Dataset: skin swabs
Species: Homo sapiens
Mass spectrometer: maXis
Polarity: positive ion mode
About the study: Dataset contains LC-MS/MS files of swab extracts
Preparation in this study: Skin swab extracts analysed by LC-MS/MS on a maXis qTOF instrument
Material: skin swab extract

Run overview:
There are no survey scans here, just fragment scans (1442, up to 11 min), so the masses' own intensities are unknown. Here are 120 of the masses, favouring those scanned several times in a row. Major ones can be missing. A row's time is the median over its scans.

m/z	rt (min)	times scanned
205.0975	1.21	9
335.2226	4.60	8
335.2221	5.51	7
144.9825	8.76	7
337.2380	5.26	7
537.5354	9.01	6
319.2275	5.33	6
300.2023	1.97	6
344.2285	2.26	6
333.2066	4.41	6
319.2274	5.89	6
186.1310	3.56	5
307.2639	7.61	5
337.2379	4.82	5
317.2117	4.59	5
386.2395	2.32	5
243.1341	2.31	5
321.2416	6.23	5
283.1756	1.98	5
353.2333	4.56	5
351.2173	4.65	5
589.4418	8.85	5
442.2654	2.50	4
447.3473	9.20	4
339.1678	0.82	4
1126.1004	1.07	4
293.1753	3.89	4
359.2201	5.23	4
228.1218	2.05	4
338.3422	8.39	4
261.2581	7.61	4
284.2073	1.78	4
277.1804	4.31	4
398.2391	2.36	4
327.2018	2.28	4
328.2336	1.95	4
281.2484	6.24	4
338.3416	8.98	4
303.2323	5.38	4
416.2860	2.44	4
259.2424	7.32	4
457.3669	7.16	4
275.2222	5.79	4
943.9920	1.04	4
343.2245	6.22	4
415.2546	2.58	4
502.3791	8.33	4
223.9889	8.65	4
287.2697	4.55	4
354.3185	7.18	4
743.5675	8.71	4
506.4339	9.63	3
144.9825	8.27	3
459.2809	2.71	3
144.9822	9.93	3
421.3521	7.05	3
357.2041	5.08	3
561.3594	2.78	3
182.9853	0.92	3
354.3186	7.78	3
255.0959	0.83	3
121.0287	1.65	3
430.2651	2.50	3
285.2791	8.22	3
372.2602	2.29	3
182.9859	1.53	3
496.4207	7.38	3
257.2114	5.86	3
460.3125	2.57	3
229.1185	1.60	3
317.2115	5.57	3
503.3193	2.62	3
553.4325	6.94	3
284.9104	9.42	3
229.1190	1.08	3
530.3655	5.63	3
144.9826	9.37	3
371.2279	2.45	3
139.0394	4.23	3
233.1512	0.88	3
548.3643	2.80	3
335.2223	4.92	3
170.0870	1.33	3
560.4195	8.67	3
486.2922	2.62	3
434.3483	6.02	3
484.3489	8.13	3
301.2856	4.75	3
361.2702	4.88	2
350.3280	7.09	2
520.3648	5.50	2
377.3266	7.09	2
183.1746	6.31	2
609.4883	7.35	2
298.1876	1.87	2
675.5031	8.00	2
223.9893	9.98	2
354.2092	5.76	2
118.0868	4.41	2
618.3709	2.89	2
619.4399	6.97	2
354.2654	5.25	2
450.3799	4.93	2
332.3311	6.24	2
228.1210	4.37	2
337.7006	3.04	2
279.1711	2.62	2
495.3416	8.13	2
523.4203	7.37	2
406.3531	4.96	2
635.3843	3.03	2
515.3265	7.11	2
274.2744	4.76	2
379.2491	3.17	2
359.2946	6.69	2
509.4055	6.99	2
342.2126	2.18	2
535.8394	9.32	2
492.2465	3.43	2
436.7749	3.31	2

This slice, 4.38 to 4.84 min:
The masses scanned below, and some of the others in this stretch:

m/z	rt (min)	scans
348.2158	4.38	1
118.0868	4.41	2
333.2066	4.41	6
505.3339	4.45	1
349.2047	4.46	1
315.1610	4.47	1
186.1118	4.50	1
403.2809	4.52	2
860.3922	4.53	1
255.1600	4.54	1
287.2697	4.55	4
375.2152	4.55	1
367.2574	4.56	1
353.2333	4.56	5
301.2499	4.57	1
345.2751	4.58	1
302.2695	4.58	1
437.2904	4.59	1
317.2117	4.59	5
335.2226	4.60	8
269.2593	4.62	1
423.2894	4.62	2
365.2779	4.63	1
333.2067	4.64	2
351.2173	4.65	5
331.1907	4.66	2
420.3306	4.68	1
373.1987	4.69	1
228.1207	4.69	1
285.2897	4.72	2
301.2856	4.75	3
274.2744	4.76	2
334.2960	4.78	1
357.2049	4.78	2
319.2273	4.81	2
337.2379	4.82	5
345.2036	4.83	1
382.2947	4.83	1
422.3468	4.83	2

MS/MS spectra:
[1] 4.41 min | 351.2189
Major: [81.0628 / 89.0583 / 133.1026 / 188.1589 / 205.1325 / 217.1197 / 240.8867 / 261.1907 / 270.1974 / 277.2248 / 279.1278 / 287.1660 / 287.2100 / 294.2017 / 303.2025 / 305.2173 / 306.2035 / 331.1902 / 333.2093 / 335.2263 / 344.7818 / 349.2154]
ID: Mass differences fit H2O to 333.2093. Small ions: 89.0583 C4H9O2+. No confident formula. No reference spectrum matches.

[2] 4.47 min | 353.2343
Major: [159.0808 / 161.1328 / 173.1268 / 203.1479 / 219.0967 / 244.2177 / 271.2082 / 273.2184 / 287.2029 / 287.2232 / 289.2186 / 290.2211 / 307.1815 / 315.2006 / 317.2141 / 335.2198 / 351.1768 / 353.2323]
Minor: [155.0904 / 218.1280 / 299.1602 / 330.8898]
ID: Ion C20H33O5+, likely [M+H]+ of C20H32O5; structure open. A better scan would help confirm this.
Assigned peaks: 335.2198: C20H31O4+ (loss of H2O) | 317.2141: C20H29O3+ (loss of 2 H2O) | 289.2186: C19H29O2+ (loss of CH2O2 + H2O) | 287.2232: C16H31O4+ (loss of C4H2O) | 287.2029: C19H27O2+ | 273.2184: C19H29O+ (loss of CH4O4) | 271.2082: C19H27O+ | 161.1328: C12H17+ | 159.0808: C11H11O+

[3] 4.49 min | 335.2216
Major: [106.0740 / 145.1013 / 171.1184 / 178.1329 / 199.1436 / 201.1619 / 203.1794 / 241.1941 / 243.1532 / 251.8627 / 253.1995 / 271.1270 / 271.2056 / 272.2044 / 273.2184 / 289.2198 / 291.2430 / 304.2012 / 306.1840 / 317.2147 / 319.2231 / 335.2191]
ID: Appears at about the same time as scan 2, and the two masses fit one molecule, C20H32O5, as [M+H]+ there and [M+H-H2O]+ here. The ion is then C20H31O4+.

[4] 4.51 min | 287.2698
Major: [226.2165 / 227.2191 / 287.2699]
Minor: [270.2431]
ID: Ion C16H35N2O2+, likely [M+H]+ of C16H34N2O2; structure open.
Assigned peaks: 287.2699: C16H35N2O2+ (precursor) | 270.2431: C16H32NO2+ (loss of NH3) | 226.2165: C14H28NO+ (loss of C2H7NO)
Possible structures for C16H34N2O2 [M+H]+ (probability): 47% N-[2-(2-hydroxyethylamino)ethyl]dodecanamide, CCCCCCCCCCCC(=O)NCCNCCO | 5% N-(2-aminoethyl)-N-(2-hydroxyethyl)dodecanamide, CCCCCCCCCCCC(=O)N(CCN)CCO | 48% other

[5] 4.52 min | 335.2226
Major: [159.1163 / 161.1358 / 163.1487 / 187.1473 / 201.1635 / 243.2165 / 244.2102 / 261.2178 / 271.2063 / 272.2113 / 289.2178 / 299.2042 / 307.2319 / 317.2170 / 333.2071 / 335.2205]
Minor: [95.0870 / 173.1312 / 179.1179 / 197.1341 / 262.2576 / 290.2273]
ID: Comes out with scan 2, and together they fit one molecule, C20H32O5, as [M+H]+ there and [M+H-H2O]+ here. The ion is then C20H31O4+.

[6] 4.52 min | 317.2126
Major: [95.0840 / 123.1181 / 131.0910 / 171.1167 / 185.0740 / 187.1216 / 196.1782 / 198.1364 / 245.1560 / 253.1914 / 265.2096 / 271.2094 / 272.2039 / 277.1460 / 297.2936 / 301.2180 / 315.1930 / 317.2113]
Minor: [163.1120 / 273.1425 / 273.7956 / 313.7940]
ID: Best ion formula, uncertain: C20H29O3+.

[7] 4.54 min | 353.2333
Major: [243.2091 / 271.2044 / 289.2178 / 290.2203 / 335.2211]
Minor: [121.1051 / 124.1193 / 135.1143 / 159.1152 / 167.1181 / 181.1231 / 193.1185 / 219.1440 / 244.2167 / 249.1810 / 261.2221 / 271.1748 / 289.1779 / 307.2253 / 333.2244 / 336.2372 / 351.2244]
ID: Ion C20H33O5+, likely [M+H]+ of C20H32O5; structure open.
Assigned peaks: 335.2211: C20H31O4+ (loss of H2O) | 307.2253: C19H31O3+ (loss of CH2O2) | 289.2178: C19H29O2+ (loss of CH2O2 + H2O) | 289.1779: C18H25O3+ | 271.2044: C19H27O+ | 261.2221: C18H29O+ (loss of C2H4O4) | 243.2091: C18H27+ | 181.1231: C11H17O2+ | 159.1152: C12H15+
Possible structures for C20H32O5 [M+H]+ (probability): 9% CC1(C(=O)O)CCCC2(C)C3CCC4(O)CC3(CCC12)CC4(O)CO | 7% CC(C)C12CCC3(O1)C1(C)CCCC(C)(C(=O)O)C1CCC3(O)C2O | 84% other

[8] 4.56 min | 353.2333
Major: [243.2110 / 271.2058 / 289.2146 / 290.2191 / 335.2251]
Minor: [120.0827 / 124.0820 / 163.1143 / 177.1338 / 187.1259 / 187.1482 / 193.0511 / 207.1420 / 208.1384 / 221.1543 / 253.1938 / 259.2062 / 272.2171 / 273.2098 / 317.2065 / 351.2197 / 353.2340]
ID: Ion C20H33O5+, likely [M+H]+ of C20H32O5; structure open.
Assigned peaks: 353.2340: C20H33O5+ (precursor) | 335.2251: C20H31O4+ (loss of H2O) | 289.2146: C19H29O2+ (loss of CH2O2 + H2O) | 271.2058: C19H27O+ | 259.2062: C18H27O+ (loss of C2H6O4) | 253.1938: C19H25+ | 243.2110: C18H27+ | 221.1543: C14H21O2+ | 193.0511: C10H9O4+ | 187.1482: C14H19+
Possible structures for C20H32O5 [M+H]+ (probability): 10% CC1(C(=O)O)CCCC2(C)C3CCC4(O)CC3(CCC12)CC4(O)CO | 90% other

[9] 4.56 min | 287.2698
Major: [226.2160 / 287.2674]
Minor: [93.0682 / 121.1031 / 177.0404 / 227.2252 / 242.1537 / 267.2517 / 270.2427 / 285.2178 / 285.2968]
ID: Ion C16H35N2O2+, likely [M+H]+ of C16H34N2O2; structure open.
Assigned peaks: 287.2674: C16H35N2O2+ (precursor) | 270.2427: C16H32NO2+ (loss of NH3) | 226.2160: C14H28NO+ (loss of C2H7NO) | 93.0682: C7H9+
Possible structures for C16H34N2O2 [M+H]+ (probability): 47% N-[2-(2-hydroxyethylamino)ethyl]dodecanamide, CCCCCCCCCCCC(=O)NCCNCCO | 5% N-(2-aminoethyl)-N-(2-hydroxyethyl)dodecanamide, CCCCCCCCCCCC(=O)N(CCN)CCO | 48% other

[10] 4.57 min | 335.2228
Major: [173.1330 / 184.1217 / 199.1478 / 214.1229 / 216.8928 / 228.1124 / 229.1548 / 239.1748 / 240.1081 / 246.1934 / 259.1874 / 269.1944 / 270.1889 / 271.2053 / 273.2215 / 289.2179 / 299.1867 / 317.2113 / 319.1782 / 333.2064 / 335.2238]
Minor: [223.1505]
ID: Appears at about the same time as scan 2, and the two masses fit one molecule, C20H32O5, as [M+H]+ there and [M+H-H2O]+ here. The ion is then C20H31O4+.

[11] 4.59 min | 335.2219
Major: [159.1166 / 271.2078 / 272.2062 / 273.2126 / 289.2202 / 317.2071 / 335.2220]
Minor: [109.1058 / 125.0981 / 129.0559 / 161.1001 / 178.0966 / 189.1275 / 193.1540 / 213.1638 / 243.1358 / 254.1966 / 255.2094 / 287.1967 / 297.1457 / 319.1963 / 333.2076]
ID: Comes out with scan 2, and together they fit one molecule, C20H32O5, as [M+H]+ there and [M+H-H2O]+ here. The ion is then C20H31O4+.

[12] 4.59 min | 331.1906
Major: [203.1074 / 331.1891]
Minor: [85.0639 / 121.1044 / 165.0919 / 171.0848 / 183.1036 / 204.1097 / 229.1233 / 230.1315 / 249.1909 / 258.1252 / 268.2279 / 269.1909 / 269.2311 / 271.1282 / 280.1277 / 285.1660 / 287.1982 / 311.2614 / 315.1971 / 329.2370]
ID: Best ion formula, uncertain: C20H27O4+.

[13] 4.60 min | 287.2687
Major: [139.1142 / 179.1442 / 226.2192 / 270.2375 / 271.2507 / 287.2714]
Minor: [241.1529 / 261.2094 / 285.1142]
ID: Best ion formula, uncertain: C16H35N2O2+. Much of the strong signal is not assigned to this ion.

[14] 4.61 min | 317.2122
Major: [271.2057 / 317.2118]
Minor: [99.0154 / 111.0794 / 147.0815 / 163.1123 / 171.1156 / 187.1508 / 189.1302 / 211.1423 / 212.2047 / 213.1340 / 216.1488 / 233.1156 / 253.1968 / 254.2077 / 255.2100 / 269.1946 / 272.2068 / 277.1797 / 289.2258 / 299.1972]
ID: The ion is C20H29O3+.

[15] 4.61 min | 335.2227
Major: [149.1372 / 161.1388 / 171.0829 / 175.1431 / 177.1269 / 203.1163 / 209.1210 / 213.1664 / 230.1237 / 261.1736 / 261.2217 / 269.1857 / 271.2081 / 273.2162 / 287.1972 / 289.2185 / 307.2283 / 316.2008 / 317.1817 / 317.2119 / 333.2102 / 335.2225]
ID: Elutes with scan 2, and together they fit one molecule, C20H32O5, as [M+H]+ there and [M+H-H2O]+ here. The ion is then C20H31O4+.

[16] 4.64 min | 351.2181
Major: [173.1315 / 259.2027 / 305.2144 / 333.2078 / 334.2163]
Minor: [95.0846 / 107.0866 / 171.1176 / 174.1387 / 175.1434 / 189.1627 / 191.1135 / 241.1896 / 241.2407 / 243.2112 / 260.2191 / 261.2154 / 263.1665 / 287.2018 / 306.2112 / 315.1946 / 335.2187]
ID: Ion C20H31O5+, likely [M+H]+ of C20H30O5; structure open.
Assigned peaks: 333.2078: C20H29O4+ (loss of H2O) | 315.1946: C20H27O3+ (loss of 2 H2O) | 305.2144: C19H29O3+ (loss of CH2O2) | 287.2018: C19H27O2+ (loss of CH2O2 + H2O) | 259.2027: C18H27O+ (loss of C2H4O4) | 243.2112: C18H27+ | 189.1627: C14H21+ | 173.1315: C13H17+ | 171.1176: C13H15+ | 107.0866: C8H11+

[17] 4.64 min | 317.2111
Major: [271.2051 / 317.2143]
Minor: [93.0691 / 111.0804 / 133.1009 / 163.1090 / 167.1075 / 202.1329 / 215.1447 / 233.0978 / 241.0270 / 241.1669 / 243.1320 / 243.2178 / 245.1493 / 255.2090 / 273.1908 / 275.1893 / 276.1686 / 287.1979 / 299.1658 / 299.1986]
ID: Ion C20H29O3+, likely [M+H]+ of C20H28O3; structure open.
Assigned peaks: 317.2143: C20H29O3+ (precursor) | 299.1986: C20H27O2+ (loss of H2O) | 287.1979: C19H27O2+ (loss of CH2O) | 271.2051: C19H27O+ (loss of CH2O2) | 255.2090: C19H27+ (loss of CH2O3) | 215.1447: C15H19O+ | 167.1075: C10H15O2+ | 133.1009: C10H13+ | 111.0804: C7H11O+ | 93.0691: C7H9+

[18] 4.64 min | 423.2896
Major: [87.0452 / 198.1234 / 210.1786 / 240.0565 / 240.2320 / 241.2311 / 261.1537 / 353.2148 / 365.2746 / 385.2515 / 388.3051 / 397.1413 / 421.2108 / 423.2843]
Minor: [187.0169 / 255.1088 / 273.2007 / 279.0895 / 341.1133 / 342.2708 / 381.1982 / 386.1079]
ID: The ion is C20H43N2O5S+. A better scan would help confirm this.

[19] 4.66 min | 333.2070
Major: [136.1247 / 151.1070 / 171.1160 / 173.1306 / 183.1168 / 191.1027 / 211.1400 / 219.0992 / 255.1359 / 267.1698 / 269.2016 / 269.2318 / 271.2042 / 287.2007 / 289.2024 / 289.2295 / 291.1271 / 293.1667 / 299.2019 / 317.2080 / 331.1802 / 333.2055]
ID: The ion is C20H29O4+.

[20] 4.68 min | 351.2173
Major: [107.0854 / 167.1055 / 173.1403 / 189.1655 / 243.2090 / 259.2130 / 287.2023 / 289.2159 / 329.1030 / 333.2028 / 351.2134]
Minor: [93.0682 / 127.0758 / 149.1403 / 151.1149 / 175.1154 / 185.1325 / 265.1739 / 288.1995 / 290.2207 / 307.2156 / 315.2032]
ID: The ion is C20H31O5+.
Assigned peaks: 333.2028: C20H29O4+ (loss of H2O) | 289.2159: C19H29O2+ (loss of CH2O3) | 287.2023: C19H27O2+ (loss of CH2O2 + H2O) | 243.2090: C18H27+ | 189.1655: C14H21+ | 185.1325: C14H17+ | 167.1055: C10H15O2+ | 127.0758: C7H11O2+ | 107.0854: C8H11+ | 93.0682: C7H9+

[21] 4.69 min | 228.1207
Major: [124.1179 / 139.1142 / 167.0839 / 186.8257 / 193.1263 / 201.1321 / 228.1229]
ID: The ion is C9H19NNaO4+. Another ion of the same compound would help confirm this. Much of the strong signal is not assigned to this ion.

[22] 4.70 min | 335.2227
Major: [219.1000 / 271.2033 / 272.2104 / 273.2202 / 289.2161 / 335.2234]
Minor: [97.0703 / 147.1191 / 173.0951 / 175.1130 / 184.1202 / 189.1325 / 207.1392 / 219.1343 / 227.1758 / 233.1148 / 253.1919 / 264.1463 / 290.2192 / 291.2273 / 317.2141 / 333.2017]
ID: This mass peaks at the same time as that of scan 2, and the two masses fit one molecule, C20H32O5, as [M+H]+ there and [M+H-H2O]+ here. So this ion is probably C20H31O4+.
Assigned peaks: 335.2234: C20H31O4+ (precursor) | 317.2141: C20H29O3+ (loss of H2O) | 289.2161: C19H29O2+ (loss of CH2O2) | 273.2202: C19H29O+ (loss of CH2O3) | 271.2033: C19H27O+ (loss of CH2O2 + H2O) | 253.1919: C19H25+ | 233.1148: C14H17O3+ | 219.1000: C13H15O3+ | 207.1392: C13H19O2+ | 175.1130: C12H15O+ | 173.0951: C12H13O+

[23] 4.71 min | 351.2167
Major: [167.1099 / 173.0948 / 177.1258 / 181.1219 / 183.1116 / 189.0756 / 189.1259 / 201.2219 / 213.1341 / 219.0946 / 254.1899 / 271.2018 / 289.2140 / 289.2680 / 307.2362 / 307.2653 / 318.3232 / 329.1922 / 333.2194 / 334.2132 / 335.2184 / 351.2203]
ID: Best ion formula, uncertain: C20H31O5+. Much of the strong signal is not assigned to this ion.

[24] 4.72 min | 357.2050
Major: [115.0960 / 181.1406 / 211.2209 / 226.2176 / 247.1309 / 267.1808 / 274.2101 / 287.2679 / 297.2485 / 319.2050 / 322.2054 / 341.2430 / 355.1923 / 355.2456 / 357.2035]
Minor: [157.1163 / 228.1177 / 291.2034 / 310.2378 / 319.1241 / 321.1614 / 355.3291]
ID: The ion is C20H30NaO4+. Another ion of the same compound would help confirm this. Much of the strong signal is not assigned to this ion.

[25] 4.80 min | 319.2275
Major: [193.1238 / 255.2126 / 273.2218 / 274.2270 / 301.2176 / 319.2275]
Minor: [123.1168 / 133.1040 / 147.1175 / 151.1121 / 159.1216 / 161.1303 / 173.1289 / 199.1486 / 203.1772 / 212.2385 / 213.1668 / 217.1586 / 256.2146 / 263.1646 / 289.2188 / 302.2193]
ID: The ion is C20H31O3+.
Assigned peaks: 319.2275: C20H31O3+ (precursor) | 301.2176: C20H29O2+ (loss of H2O) | 289.2188: C19H29O2+ (loss of CH2O) | 273.2218: C19H29O+ (loss of CH2O2) | 263.1646: C16H23O3+ (loss of C4H8) | 255.2126: C19H27+ (loss of CH2O2 + H2O) | 217.1586: C15H21O+ | 203.1772: C15H23+ | 199.1486: C15H19+ | 193.1238: C12H17O2+ | 151.1121: C10H15O+ | 147.1175: C11H15+ | 123.1168: C9H15+

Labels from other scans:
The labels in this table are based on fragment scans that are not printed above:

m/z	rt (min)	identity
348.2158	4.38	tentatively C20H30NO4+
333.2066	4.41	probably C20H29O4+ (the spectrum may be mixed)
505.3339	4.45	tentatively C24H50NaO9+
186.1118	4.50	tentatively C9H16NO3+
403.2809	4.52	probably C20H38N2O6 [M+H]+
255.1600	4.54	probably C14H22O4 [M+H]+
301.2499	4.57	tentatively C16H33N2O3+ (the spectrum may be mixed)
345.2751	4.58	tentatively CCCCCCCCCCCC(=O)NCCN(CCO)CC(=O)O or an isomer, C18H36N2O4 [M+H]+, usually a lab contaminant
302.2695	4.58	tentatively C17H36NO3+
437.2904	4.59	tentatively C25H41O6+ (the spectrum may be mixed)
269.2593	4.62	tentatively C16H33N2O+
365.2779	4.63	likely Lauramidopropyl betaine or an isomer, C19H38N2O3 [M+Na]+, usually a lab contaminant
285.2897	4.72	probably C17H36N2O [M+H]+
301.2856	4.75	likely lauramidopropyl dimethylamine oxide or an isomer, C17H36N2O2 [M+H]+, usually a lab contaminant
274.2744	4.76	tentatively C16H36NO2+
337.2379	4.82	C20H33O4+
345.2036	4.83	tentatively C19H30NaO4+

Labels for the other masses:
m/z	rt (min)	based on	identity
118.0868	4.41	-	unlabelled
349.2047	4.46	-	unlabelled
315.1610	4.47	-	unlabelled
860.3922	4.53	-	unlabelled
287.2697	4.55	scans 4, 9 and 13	probably C16H34N2O2 [M+H]+
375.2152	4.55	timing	probably [M+Na]+ of the molecule that gives 353.2333 (C20H32O5)
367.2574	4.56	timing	probably [M+Na]+ of the molecule that gives 345.2751 (tentatively CCCCCCCCCCCC(=O)NCCN(CCO)CC(=O)O or an isomer), usually a lab contaminant
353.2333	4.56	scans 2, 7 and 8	probably C20H32O5 [M+H]+
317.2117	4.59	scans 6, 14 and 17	probably C20H28O3 [M+H]+
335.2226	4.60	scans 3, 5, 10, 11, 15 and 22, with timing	probably [M+H-H2O]+ of the molecule that gives 353.2333 (C20H32O5)
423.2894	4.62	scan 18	probably C20H43N2O5S+
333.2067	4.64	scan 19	probably C20H29O4+
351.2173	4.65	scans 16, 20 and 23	probably C20H30O5 [M+H]+
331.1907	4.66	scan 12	tentatively C20H27O4+
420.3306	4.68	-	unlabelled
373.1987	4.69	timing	probably [M+Na]+ of the molecule that gives 351.2173 (C20H30O5)
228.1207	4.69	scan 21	probably C9H19NNaO4+ (the spectrum may be mixed)
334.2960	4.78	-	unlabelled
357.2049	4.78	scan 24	probably C20H30NaO4+ (the spectrum may be mixed)
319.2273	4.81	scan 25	C20H31O3+
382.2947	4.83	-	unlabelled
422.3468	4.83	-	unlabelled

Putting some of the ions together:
- At 4.56 min, 3 masses probably come from one molecule, C20H32O5: 353.2333 [M+H]+, 375.2152 [M+Na]+ and 335.2226 [M+H-H2O]+.
- At 4.58 min, 2 masses probably come from one molecule, tentatively CCCCCCCCCCCC(=O)NCCN(CCO)CC(=O)O or an isomer (C18H36N2O4), usually a lab contaminant: 345.2751 [M+H]+ and 367.2574 [M+Na]+.
- At 4.65 min, 2 masses probably come from one molecule, C20H30O5: 351.2173 [M+H]+ and 373.1987 [M+Na]+.